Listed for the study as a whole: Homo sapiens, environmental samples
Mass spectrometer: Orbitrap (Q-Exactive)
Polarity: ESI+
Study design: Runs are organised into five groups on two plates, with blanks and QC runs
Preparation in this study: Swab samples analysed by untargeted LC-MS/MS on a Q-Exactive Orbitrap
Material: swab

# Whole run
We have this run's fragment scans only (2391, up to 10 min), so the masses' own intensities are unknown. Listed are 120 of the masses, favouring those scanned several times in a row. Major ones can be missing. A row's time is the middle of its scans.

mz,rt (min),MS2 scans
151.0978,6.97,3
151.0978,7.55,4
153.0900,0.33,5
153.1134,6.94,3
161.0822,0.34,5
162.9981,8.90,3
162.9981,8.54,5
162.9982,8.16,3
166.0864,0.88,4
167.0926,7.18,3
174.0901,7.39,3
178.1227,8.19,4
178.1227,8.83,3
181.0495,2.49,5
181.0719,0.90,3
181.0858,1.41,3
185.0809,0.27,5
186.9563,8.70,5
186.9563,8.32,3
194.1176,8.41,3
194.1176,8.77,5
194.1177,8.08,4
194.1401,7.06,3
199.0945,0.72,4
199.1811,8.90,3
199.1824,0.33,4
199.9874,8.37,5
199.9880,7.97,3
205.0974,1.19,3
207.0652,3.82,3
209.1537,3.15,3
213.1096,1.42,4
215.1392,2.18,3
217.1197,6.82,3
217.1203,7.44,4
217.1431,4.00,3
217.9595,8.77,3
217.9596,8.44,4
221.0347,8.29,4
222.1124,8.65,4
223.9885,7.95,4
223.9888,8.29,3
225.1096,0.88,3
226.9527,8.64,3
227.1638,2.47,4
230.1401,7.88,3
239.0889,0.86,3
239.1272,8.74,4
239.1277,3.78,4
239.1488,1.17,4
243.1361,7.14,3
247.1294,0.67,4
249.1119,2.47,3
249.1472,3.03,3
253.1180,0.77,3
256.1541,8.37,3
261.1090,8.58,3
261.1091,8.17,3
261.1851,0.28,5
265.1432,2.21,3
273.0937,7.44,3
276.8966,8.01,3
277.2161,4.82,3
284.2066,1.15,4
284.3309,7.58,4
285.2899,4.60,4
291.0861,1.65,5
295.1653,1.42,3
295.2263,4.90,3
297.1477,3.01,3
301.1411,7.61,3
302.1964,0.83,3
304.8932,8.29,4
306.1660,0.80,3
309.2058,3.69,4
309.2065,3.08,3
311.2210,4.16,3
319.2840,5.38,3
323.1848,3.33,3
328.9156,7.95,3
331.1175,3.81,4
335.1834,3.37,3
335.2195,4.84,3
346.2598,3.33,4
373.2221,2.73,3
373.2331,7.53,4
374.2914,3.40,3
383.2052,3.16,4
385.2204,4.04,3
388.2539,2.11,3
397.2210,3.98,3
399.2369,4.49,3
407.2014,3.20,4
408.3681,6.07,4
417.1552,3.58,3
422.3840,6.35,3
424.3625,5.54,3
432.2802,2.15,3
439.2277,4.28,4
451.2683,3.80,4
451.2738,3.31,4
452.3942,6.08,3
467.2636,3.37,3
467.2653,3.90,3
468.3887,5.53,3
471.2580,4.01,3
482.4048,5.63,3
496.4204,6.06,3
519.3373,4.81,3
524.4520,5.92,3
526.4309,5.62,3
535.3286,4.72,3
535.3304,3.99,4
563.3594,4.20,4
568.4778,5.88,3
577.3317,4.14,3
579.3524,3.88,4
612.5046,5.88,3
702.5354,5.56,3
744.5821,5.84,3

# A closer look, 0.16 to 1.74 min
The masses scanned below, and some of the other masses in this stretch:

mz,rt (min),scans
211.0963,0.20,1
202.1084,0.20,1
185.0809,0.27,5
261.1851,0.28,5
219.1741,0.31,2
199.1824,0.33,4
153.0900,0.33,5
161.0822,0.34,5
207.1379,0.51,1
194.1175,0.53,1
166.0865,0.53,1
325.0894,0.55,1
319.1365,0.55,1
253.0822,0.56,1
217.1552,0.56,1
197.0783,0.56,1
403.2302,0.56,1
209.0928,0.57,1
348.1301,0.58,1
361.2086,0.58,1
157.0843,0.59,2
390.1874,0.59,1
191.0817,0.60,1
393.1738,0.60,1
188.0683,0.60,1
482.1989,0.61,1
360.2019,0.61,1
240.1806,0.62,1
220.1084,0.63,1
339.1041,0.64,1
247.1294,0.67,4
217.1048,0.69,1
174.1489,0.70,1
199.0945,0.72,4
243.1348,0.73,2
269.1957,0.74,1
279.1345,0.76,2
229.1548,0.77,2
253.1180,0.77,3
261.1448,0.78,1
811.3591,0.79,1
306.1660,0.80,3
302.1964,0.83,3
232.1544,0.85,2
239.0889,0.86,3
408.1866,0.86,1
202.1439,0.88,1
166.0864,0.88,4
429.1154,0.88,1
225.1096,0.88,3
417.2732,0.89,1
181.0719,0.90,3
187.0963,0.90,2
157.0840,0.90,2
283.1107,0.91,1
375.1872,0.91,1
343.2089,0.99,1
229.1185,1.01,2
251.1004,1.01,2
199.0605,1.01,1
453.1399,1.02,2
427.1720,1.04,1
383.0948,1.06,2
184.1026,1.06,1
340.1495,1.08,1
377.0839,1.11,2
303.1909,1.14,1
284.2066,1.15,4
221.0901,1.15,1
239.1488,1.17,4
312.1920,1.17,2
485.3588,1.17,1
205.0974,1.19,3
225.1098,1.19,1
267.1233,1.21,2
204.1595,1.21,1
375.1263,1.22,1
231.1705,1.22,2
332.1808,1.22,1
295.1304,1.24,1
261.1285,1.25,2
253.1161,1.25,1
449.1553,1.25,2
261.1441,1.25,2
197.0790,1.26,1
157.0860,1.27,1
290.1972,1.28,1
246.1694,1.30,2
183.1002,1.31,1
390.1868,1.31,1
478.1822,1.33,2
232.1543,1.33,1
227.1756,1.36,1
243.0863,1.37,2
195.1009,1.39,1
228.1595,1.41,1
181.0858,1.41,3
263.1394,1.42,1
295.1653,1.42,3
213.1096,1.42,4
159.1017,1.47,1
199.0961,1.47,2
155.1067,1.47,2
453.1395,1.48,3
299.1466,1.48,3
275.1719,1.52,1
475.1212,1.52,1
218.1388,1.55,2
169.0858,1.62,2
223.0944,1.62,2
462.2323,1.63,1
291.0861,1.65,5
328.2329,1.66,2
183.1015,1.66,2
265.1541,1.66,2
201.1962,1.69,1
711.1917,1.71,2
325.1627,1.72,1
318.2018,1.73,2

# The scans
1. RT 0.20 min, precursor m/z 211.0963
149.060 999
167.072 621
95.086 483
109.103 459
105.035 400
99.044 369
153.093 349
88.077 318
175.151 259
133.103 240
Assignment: Ion C11H15O4+, likely [M+H]+ of C11H14O4; structure open.

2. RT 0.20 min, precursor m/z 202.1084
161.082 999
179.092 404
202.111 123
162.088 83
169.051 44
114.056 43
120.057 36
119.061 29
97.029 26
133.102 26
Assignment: Ion formula C10H12N5+; adduct and structure open. A better scan would help confirm this.
Fragment ions:
m/z 161.082 C8H9N4+ (loss of C2H3N)

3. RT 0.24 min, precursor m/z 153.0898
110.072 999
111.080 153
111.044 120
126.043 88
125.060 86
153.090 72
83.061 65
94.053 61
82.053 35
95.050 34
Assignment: Ion C9H13O2+, likely [M+H]+ of C9H12O2; structure open.

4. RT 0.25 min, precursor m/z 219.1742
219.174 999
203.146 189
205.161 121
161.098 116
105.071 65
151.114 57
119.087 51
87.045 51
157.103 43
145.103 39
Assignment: Ion formula C15H23O+; adduct and structure open.

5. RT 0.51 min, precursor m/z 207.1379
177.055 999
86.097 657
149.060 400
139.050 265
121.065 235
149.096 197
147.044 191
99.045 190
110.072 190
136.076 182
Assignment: Small ions: 149.096 C10H13O+, 121.065 C8H9O+, 99.045 C5H7O2+, 86.097 C5H12N+. Possible markers: 86.097 (leucine or isoleucine immonium).

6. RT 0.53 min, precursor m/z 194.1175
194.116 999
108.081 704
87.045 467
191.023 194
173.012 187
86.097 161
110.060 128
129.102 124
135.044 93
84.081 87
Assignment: Ranked ion formulas (unconfirmed): C11H16NO2+, score 0.82. The first would be C11H15NO2 as [M+H]+. Under C11H16NO2+: fragments: 135.044 C8H7O2+, 110.060 C6H8NO+, 108.081 C7H10N+, 87.045 C4H7O2+, 86.097 C5H12N+, 84.081 C5H10N+. Mass differences fit C3H9N to 135.044.

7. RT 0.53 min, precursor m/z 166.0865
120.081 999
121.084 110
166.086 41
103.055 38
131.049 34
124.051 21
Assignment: Putatively Phenylalanine (C9H11NO2, [M+H]+): NC(Cc1ccccc1)C(=O)O.
Fragment ions:
m/z 103.055 C8H7+ (loss of CH5NO2)
m/z 120.081 C8H10N+ (loss of CH2O2)
m/z 131.049 C9H7O+ (loss of H2O + NH3)
m/z 166.086 C9H12NO2+ precursor

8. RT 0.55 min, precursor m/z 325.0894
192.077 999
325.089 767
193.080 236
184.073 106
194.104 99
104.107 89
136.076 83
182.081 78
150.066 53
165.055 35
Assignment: Ion formula probably C13H18NaO8+. A better scan would help confirm this.

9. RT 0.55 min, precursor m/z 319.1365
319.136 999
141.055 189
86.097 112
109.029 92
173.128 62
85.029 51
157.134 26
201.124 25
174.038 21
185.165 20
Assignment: Likely magnesium adduct ion: MgC14H24O5Na+.

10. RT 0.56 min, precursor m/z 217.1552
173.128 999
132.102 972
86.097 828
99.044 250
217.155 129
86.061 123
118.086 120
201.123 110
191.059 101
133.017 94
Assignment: Ion formula probably C10H21N2O3+. A better scan would help confirm this.
Fragment ions:
m/z 86.061 C4H8NO+
m/z 86.097 C5H12N+
m/z 99.044 C5H7O2+
m/z 118.086 C5H12NO2+ (loss of C5H9NO)
m/z 132.102 C6H14NO2+ (loss of C4H7NO)
m/z 173.128 C8H17N2O2+ (loss of C2H4O)
m/z 201.123 C9H17N2O3+ (loss of CH4)
m/z 217.155 C10H21N2O3+ precursor

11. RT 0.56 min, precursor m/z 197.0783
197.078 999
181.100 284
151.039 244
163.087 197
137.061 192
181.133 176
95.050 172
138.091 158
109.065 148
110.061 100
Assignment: Not annotated.

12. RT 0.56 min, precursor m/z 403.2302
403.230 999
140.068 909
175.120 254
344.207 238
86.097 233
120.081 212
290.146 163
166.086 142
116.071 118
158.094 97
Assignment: Small ions: 120.081 C8H10N+, 116.071 C5H10NO2+, 86.097 C5H12N+. Possible markers: 120.081 (phenylalanine immonium), 86.097 (leucine or isoleucine immonium).

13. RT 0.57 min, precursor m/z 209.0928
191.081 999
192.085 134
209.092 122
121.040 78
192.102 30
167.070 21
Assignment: Ion formula probably C10H13N2O3+.
Fragment ions:
m/z 121.040 C6H5N2O+ (loss of C4H8O2)
m/z 191.081 C10H11N2O2+ (loss of H2O)
m/z 209.092 C10H13N2O3+ precursor

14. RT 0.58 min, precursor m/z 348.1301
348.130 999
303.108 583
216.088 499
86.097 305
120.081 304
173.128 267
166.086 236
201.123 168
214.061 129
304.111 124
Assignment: [M+H]+ of C15H17N5O5; best candidate, uncertain: Kinetin Riboside, OCC1OC(n2cnc3c(NCc4ccco4)ncnc32)C(O)C1O.
Candidates for C15H17N5O5 [M+H]+, with the chance of each:
Kinetin Riboside, OCC1OC(n2cnc3c(NCc4ccco4)ncnc32)C(O)C1O: 53%
none of these: 47%
Fragment ions:
m/z 86.097 C5H12N+
m/z 120.081 C8H10N+
m/z 166.086 C9H12NO2+
m/z 214.061 C11H8N3O2+
m/z 216.088 C10H10N5O+
m/z 303.108 C14H15N4O4+ (loss of CH3NO)
m/z 348.130 C15H18N5O5+ precursor

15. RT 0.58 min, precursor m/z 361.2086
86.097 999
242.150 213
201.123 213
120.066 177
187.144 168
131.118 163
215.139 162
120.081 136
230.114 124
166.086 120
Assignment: [M+H]+ of C15H28N4O6; a weak lead is Leu-Gln-Thr, CC(C)CC(N)C(=O)NC(CCC(N)=O)C(=O)NC(C(=O)O)C(C)O or something close to it.
Candidates for C15H28N4O6 [M+H]+, with the chance of each:
Leu-Gln-Thr, CC(C)CC(N)C(=O)NC(CCC(N)=O)C(=O)NC(C(=O)O)C(C)O: 33%
Leu-Thr-Gln, CC(C)CC(N)C(=O)NC(C(=O)NC(CCC(N)=O)C(=O)O)C(C)O: 5%
Ile-Gln-Thr, CCC(C)C(N)C(=O)NC(CCC(N)=O)C(=O)NC(C(=O)O)C(C)O: 5%
none of these: 57%
Fragment ions:
m/z 86.097 C5H12N+
m/z 120.066 C4H10NO3+
m/z 120.081 C8H10N+
m/z 131.118 C6H15N2O+
m/z 166.086 C9H12NO2+
m/z 187.144 C9H19N2O2+
m/z 201.123 C9H17N2O3+
m/z 215.139 C10H19N2O3+
m/z 230.114 C9H16N3O4+
m/z 242.150 C11H20N3O3+

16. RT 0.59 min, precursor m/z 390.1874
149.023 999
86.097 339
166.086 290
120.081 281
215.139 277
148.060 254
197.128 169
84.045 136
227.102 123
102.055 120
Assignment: [M+H]+ of C16H27N3O8; a weak lead is Leu-Glu-Glu, CC(C)CC(N)C(=O)NC(CCC(=O)O)C(=O)NC(CCC(=O)O)C(=O)O or something close to it.
Candidates for C16H27N3O8 [M+H]+, with the chance of each:
Leu-Glu-Glu, CC(C)CC(N)C(=O)NC(CCC(=O)O)C(=O)NC(CCC(=O)O)C(=O)O: 12%
none of these: 88%
Fragment ions:
m/z 84.045 C4H6NO+
m/z 86.097 C5H12N+
m/z 102.055 C4H8NO2+
m/z 120.081 C8H10N+
m/z 148.060 C5H10NO4+
m/z 149.023 C8H5O3+
m/z 166.086 C9H12NO2+
m/z 197.128 C10H17N2O2+
m/z 215.139 C10H19N2O3+
m/z 227.102 C10H15N2O4+

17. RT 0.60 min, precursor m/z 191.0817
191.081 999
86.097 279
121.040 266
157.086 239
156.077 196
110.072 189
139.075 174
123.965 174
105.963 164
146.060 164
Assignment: Ion formula probably C10H11N2O2+. The call may need more than this one scan.

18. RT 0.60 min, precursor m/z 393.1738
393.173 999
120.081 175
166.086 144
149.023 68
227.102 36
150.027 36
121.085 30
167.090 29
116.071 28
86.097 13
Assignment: Small ions: 120.081 C8H10N+, 116.071 C5H10NO2+, 86.097 C5H12N+. Possible markers: 120.081 (phenylalanine immonium).

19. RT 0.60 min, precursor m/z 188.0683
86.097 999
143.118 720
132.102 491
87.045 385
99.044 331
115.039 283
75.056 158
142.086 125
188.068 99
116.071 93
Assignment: Appears at about the same time as scan 7, and together they fit one molecule, C9H11NO2, as [M+H]+ there and [M+Na]+ here. The ion is then C9H11NNaO2+.

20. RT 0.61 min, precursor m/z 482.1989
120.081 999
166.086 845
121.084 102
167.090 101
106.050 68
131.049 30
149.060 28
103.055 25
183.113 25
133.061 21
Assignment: Ranked ion formulas (unconfirmed): C18H32N3O12+, score 0.14. Small ions: 120.081 C8H10N+, 106.050 C3H8NO3+. Possible markers: 120.081 (phenylalanine immonium).

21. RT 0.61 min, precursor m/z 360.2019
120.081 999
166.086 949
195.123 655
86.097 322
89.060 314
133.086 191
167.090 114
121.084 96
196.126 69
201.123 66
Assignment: Ion formula probably C17H30NO7+. A better scan would help confirm this.
Fragment ions:
m/z 89.060 C4H9O2+
m/z 133.086 C6H13O3+
m/z 166.086 C9H12NO2+
m/z 195.123 C8H19O5+

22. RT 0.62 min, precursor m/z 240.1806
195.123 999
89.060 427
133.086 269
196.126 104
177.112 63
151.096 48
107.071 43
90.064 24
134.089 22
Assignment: Likely 3,6,9,12-Tetraoxatetradecan-1-ol, CCOCCOCCOCCOCCO (C10H22O5, [M+NH4]+).
Candidates for C10H22O5 [M+NH4]+, with the chance of each:
3,6,9,12-Tetraoxatetradecan-1-ol, CCOCCOCCOCCOCCO: 73%
none of these: 27%
Fragment ions:
m/z 89.060 C4H9O2+
m/z 107.071 C4H11O3+
m/z 151.096 C6H15O4+ (loss of C4H11NO)
m/z 177.112 C8H17O4+
m/z 195.123 C8H19O5+ (loss of C2H7N)

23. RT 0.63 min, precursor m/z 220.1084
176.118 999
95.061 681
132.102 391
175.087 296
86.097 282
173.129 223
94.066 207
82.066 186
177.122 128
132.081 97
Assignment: Ion C11H14N3O2+, likely [M+H]+ of C11H13N3O2; structure open.
Fragment ions:
m/z 82.066 C5H8N+
m/z 94.066 C6H8N+
m/z 95.061 C5H7N2+
m/z 132.081 C9H10N+ (loss of C2H4N2O2)
m/z 175.087 C10H11N2O+ (loss of CH3NO)
m/z 176.118 C10H14N3+ (loss of CO2)

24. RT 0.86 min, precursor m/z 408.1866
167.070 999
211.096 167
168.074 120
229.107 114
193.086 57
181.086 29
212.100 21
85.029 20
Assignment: [M+NH4]+ of C17H26O10; a weak lead is COc1cc(CC(O)CO)cc(OC)c1OC1OC(CO)C(O)C(O)C1O or something close to it.
Fragment ions:
m/z 167.070 C9H11O3+
m/z 193.086 C11H13O3+
m/z 211.096 C11H15O4+
m/z 229.107 C11H17O5+

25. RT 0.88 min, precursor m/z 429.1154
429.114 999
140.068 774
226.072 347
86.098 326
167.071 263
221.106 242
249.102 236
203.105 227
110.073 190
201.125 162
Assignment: Elutes with scan 24, and the two masses fit one molecule, C17H26O10, as [M+NH4]+ there and [M+K]+ here. From this scan alone: Unassigned.

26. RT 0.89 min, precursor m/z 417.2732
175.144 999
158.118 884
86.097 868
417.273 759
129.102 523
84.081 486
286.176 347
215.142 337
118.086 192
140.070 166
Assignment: Small ions: 129.102 C6H13N2O+, 118.086 C5H12NO2+, 86.097 C5H12N+, 84.081 C5H10N+. Possible markers: 86.097 (leucine or isoleucine immonium), 84.081 (lysine or pipecolate immonium).

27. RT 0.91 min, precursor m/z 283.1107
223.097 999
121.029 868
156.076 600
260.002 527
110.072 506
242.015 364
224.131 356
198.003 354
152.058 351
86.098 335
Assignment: Small ions: 156.076 C6H10N3O2+.

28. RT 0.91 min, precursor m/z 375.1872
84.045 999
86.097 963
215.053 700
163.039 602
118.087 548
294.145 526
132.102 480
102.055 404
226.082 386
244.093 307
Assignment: Ion formula probably C15H27N4O7+.
Candidates for C15H26N4O7 [M+H]+, with the chance of each:
Gln-Asp-Ile, CCC(C)C(NC(=O)C(CC(=O)O)NC(=O)C(N)CCC(N)=O)C(=O)O: 10%
Glu-Asn-Leu, CC(C)CC(NC(=O)C(CC(N)=O)NC(=O)C(N)CCC(=O)O)C(=O)O: 8%
Asp-Gln-Ile, CCC(C)C(NC(=O)C(CCC(N)=O)NC(=O)C(N)CC(=O)O)C(=O)O: 7%
Gln-Asp-Leu, CC(C)CC(NC(=O)C(CC(=O)O)NC(=O)C(N)CCC(N)=O)C(=O)O: 6%
Glu-Asn-Ile, CCC(C)C(NC(=O)C(CC(N)=O)NC(=O)C(N)CCC(=O)O)C(=O)O: 6%
none of these: 63%
Fragment ions:
m/z 84.045 C4H6NO+
m/z 86.097 C5H12N+
m/z 102.055 C4H8NO2+
m/z 118.087 C5H12NO2+
m/z 132.102 C6H14NO2+
m/z 163.039 C9H7O3+
m/z 215.053 C7H9N3O5+•
m/z 226.082 C9H12N3O4+
m/z 244.093 C9H14N3O5+
m/z 294.145 C14H20N3O4+

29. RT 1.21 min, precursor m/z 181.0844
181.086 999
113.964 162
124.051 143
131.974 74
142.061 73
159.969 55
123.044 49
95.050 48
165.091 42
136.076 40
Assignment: Ion C10H13O3+, likely [M+H]+ of C10H12O3; structure open.

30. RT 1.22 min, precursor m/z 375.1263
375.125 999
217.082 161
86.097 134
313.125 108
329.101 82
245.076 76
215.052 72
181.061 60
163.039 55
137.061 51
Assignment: Small ions: 86.097 C5H12N+. Possible markers: 86.097 (leucine or isoleucine immonium).

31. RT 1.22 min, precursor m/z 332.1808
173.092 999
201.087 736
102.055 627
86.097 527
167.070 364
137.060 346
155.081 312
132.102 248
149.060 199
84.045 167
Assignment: Ion formula probably C14H26N3O6+.
Fragment ions:
m/z 84.045 C4H6NO+
m/z 86.097 C5H12N+
m/z 102.055 C4H8NO2+
m/z 132.102 C6H14NO2+
m/z 137.060 C8H9O2+
m/z 149.060 C9H9O2+
m/z 155.081 C7H11N2O2+
m/z 167.070 C9H11O3+
m/z 173.092 C7H13N2O3+
m/z 201.087 C8H13N2O4+

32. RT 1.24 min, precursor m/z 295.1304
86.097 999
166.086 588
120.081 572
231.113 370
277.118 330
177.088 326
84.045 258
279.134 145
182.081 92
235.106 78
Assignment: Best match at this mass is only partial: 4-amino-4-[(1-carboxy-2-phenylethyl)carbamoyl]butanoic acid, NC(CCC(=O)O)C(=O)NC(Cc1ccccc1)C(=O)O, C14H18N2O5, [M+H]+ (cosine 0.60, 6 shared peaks). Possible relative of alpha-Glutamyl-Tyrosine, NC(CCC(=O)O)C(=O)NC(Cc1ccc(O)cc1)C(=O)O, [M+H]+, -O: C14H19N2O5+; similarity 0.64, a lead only. Small ions: 120.081 C8H10N+, 86.097 C5H12N+, 84.045 C4H6NO+. Possible markers: 120.081 (phenylalanine immonium), 86.097 (leucine or isoleucine immonium), 84.045 (glutamate or glutamine fragment).

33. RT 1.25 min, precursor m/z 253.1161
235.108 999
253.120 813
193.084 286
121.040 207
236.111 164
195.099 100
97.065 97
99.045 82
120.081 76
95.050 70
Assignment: Small ions: 99.045 C5H7O2+, 97.065 C6H9O+, 95.050 C6H7O+.

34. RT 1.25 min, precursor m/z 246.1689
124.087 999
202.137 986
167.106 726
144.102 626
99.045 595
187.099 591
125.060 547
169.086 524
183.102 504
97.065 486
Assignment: Ion formula probably C12H24NO4+.

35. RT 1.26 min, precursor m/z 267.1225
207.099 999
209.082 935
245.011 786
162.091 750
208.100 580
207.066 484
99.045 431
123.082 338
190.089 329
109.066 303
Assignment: Small ions: 99.045 C5H7O2+.

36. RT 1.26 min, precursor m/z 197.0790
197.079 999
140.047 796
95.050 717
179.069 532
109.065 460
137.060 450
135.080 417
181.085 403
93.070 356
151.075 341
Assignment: Mass differences fit H2O to 179.069.

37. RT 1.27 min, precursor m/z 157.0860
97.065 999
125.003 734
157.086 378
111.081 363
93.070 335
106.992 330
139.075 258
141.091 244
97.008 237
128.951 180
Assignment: Ion C8H13O3+, likely [M+H]+ of C8H12O3; structure open.
Fragment ions:
m/z 93.070 C7H9+ (loss of CH2O2 + H2O)
m/z 97.065 C6H9O+ (loss of C2H4O2)
m/z 111.081 C7H11O+ (loss of CH2O2)
m/z 139.075 C8H11O2+ (loss of H2O)
m/z 157.086 C8H13O3+ precursor

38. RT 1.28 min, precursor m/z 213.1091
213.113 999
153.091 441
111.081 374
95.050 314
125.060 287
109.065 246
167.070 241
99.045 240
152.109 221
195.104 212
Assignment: No confident match or formula.

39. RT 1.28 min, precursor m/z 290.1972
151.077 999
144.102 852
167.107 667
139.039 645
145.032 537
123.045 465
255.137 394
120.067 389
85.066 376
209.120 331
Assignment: Ion formula probably C14H28NO5+. A better scan would help confirm this.

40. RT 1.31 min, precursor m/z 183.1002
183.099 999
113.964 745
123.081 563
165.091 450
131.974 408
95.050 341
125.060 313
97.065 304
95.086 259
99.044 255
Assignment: Mass differences fit H2O to 165.091. Small ions: 125.060 C7H9O2+, 99.044 C5H7O2+, 97.065 C6H9O+, 95.086 C7H11+, 95.050 C6H7O+.

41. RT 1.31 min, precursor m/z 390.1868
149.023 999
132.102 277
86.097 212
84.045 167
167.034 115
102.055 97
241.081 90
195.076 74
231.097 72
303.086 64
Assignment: [M+H]+ of C16H27N3O8; a weak lead is Glu-Glu-Ile, CCC(C)C(NC(=O)C(CCC(=O)O)NC(=O)C(N)CCC(=O)O)C(=O)O or something close to it. Class: Polypeptides.
Fragment ions:
m/z 84.045 C4H6NO+
m/z 86.097 C5H12N+
m/z 102.055 C4H8NO2+
m/z 132.102 C6H14NO2+
m/z 149.023 C8H5O3+
m/z 167.034 C8H7O4+
m/z 195.076 C9H11N2O3+
m/z 231.097 C9H15N2O5+
m/z 241.081 C10H13N2O5+

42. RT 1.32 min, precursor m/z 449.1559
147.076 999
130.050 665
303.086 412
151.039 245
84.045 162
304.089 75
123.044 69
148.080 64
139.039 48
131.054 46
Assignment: Ion C21H25N2O9+, likely [M+H]+ of C21H24N2O9; structure open.
Candidates for C21H24N2O9 [M+H]+, with the chance of each:
NC(=O)CCC(NCc1c(O)cc(O)c2c1OC(c1ccc(O)c(O)c1)C(O)C2)C(=O)O (in silico): 15%
none of these: 85%
Fragment ions:
m/z 84.045 C4H6NO+
m/z 123.044 C7H7O2+
m/z 130.050 C5H8NO3+
m/z 139.039 C7H7O3+
m/z 147.076 C5H11N2O3+
m/z 151.039 C8H7O3+
m/z 303.086 C16H15O6+

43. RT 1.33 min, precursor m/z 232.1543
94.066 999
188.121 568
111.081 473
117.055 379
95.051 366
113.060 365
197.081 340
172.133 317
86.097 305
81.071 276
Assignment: Ion formula probably C11H22NO4+.

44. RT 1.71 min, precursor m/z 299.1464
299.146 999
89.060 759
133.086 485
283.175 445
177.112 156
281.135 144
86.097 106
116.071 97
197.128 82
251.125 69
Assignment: Mass differences fit H2O to 281.135. Small ions: 116.071 C5H10NO2+, 89.060 C4H9O2+, 86.097 C5H12N+. Possible markers: 89.060 (polyethylene glycol unit).

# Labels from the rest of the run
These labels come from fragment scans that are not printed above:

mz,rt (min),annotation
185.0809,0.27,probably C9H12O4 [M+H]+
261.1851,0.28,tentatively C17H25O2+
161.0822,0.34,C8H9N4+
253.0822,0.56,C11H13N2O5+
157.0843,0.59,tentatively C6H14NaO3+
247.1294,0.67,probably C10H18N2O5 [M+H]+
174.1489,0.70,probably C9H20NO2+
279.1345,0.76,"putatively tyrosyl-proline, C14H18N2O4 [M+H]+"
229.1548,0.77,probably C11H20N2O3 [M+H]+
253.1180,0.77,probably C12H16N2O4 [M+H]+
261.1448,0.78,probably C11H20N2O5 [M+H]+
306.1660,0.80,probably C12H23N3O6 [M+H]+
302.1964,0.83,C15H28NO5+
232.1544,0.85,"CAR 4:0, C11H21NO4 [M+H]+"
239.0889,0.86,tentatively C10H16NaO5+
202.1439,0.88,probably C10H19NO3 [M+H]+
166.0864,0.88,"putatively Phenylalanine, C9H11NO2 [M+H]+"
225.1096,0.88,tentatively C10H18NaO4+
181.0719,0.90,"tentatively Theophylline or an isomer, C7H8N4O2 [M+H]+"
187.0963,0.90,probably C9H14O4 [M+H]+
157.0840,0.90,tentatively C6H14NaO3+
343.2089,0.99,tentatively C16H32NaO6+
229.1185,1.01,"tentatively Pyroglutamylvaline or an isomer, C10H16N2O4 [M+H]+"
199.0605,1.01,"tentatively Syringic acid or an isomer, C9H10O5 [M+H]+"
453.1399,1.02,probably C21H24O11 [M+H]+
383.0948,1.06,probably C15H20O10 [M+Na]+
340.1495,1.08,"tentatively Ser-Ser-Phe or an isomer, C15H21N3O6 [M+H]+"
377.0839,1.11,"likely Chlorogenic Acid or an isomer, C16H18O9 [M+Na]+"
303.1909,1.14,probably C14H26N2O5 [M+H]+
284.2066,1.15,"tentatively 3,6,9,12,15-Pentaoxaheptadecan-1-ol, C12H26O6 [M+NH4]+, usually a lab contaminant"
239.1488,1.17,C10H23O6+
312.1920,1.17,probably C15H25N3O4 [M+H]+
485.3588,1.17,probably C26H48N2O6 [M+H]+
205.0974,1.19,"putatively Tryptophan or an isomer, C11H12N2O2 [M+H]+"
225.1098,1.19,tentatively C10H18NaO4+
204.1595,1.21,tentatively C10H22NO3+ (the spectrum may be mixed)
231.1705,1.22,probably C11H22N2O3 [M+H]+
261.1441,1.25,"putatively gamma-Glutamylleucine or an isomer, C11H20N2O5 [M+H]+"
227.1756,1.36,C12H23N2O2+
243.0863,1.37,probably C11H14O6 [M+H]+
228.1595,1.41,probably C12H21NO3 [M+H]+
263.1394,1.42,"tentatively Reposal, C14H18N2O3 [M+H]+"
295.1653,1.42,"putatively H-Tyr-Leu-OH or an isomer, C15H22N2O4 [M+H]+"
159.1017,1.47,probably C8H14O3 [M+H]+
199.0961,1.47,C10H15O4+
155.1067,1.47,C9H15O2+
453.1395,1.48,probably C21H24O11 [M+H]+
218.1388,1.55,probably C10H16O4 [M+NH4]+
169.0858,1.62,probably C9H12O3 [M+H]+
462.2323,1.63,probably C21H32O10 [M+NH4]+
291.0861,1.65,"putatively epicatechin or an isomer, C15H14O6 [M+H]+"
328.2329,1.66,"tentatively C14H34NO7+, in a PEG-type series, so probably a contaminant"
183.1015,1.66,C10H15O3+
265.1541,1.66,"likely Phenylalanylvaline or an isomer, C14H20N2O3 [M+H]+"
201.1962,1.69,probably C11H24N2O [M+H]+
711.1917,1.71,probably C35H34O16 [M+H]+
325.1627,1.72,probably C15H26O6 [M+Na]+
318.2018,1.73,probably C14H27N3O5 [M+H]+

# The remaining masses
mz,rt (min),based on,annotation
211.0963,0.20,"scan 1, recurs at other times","probably C11H14O4 [M+H]+ (perhaps background, or a peak's tail)"
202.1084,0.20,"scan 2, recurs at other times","probably C10H12N5+ (perhaps background, or a peak's tail)"
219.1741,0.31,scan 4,probably C15H23O+
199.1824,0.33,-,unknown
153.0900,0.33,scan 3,probably C9H12O2 [M+H]+
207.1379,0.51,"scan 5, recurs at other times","unknown (perhaps background, or a peak's tail)"
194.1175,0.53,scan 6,unknown
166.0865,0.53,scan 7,"putatively Phenylalanine, C9H11NO2 [M+H]+"
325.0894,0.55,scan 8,tentatively C13H18NaO8+
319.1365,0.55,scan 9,probably a magnesium adduct ion
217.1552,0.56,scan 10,tentatively C10H21N2O3+
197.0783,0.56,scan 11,unknown
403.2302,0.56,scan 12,unknown
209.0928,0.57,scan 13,tentatively C10H13N2O3+
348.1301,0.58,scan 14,"tentatively Kinetin Riboside, C15H17N5O5 [M+H]+"
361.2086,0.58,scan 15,"tentatively Leu-Gln-Thr or an isomer, C15H28N4O6 [M+H]+"
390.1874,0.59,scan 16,"tentatively Leu-Glu-Glu or an isomer, C16H27N3O8 [M+H]+"
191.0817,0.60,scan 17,tentatively C10H11N2O2+
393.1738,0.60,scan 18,unknown
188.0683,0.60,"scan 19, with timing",probably [M+Na]+ of the molecule that gives 166.0865 (putatively Phenylalanine)
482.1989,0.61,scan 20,unknown
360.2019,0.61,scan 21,tentatively C17H30NO7+
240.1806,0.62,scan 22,"likely 3,6,9,12-Tetraoxatetradecan-1-ol, C10H22O5 [M+NH4]+, usually a lab contaminant"
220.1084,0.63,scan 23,probably C11H13N3O2 [M+H]+
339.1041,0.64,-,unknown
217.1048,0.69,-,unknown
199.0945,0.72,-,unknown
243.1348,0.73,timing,probably [M+H-H2O]+ of the molecule that gives 261.1448 (C11H20N2O5)
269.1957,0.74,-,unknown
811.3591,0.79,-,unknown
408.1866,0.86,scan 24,"tentatively COc1cc(CC(O)CO)cc(OC)c1OC1OC(CO)C(O)C(O)C1O or an isomer, C17H26O10 [M+NH4]+"
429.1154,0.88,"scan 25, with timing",probably [M+K]+ of the molecule that gives 408.1866 (tentatively COc1cc(CC(O)CO)cc(OC)c1OC1OC(CO)C(O)C(O)C1O or an isomer)
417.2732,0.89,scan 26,unknown
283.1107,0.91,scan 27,unknown
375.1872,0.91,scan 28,tentatively C15H27N4O7+
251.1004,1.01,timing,probably [M+Na]+ of the molecule that gives 229.1185 (tentatively Pyroglutamylvaline or an isomer)
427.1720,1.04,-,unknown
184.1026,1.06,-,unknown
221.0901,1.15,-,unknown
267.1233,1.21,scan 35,unknown
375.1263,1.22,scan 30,unknown
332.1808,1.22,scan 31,tentatively C14H26N3O6+
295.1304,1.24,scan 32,unknown
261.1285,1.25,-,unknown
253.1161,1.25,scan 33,unknown
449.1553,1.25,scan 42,probably C21H24N2O9 [M+H]+
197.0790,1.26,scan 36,unknown
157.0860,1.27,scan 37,probably C8H12O3 [M+H]+
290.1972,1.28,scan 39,tentatively C14H28NO5+
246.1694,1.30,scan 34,tentatively C12H24NO4+
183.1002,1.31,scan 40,unknown
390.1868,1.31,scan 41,"tentatively Glu-Glu-Ile or an isomer, C16H27N3O8 [M+H]+"
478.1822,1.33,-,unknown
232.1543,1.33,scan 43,tentatively C11H22NO4+
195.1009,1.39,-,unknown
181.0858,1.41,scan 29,probably C10H12O3 [M+H]+
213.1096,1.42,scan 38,unknown
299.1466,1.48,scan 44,unknown
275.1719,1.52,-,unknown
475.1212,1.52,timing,probably [M+Na]+ of the molecule that gives 453.1395 (C21H24O11)
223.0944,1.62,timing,probably [M+Na]+ of the molecule that gives 218.1388 (C10H16O4)

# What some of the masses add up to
- At 0.53 min, 2 masses probably come from one molecule, putatively Phenylalanine (C9H11NO2): 166.0865 [M+H]+ and 188.0683 [M+Na]+.
- At 0.78 min, 2 masses probably come from one molecule, C11H20N2O5: 261.1448 [M+H]+ and 243.1348 [M+H-H2O]+.
- At 0.86 min, 2 masses probably come from one molecule, tentatively COc1cc(CC(O)CO)cc(OC)c1OC1OC(CO)C(O)C(O)C1O or an isomer (C17H26O10): 408.1866 [M+NH4]+ and 429.1154 [M+K]+.
- At 1.01 min, 2 masses probably come from one molecule, tentatively Pyroglutamylvaline or an isomer (C10H16N2O4): 229.1185 [M+H]+ and 251.1004 [M+Na]+.
- At 1.48 min, 2 masses probably come from one molecule, C21H24O11: 453.1395 [M+H]+ and 475.1212 [M+Na]+.
- At 1.55 min, 2 masses probably come from one molecule, C10H16O4: 218.1388 [M+NH4]+ and 223.0944 [M+Na]+.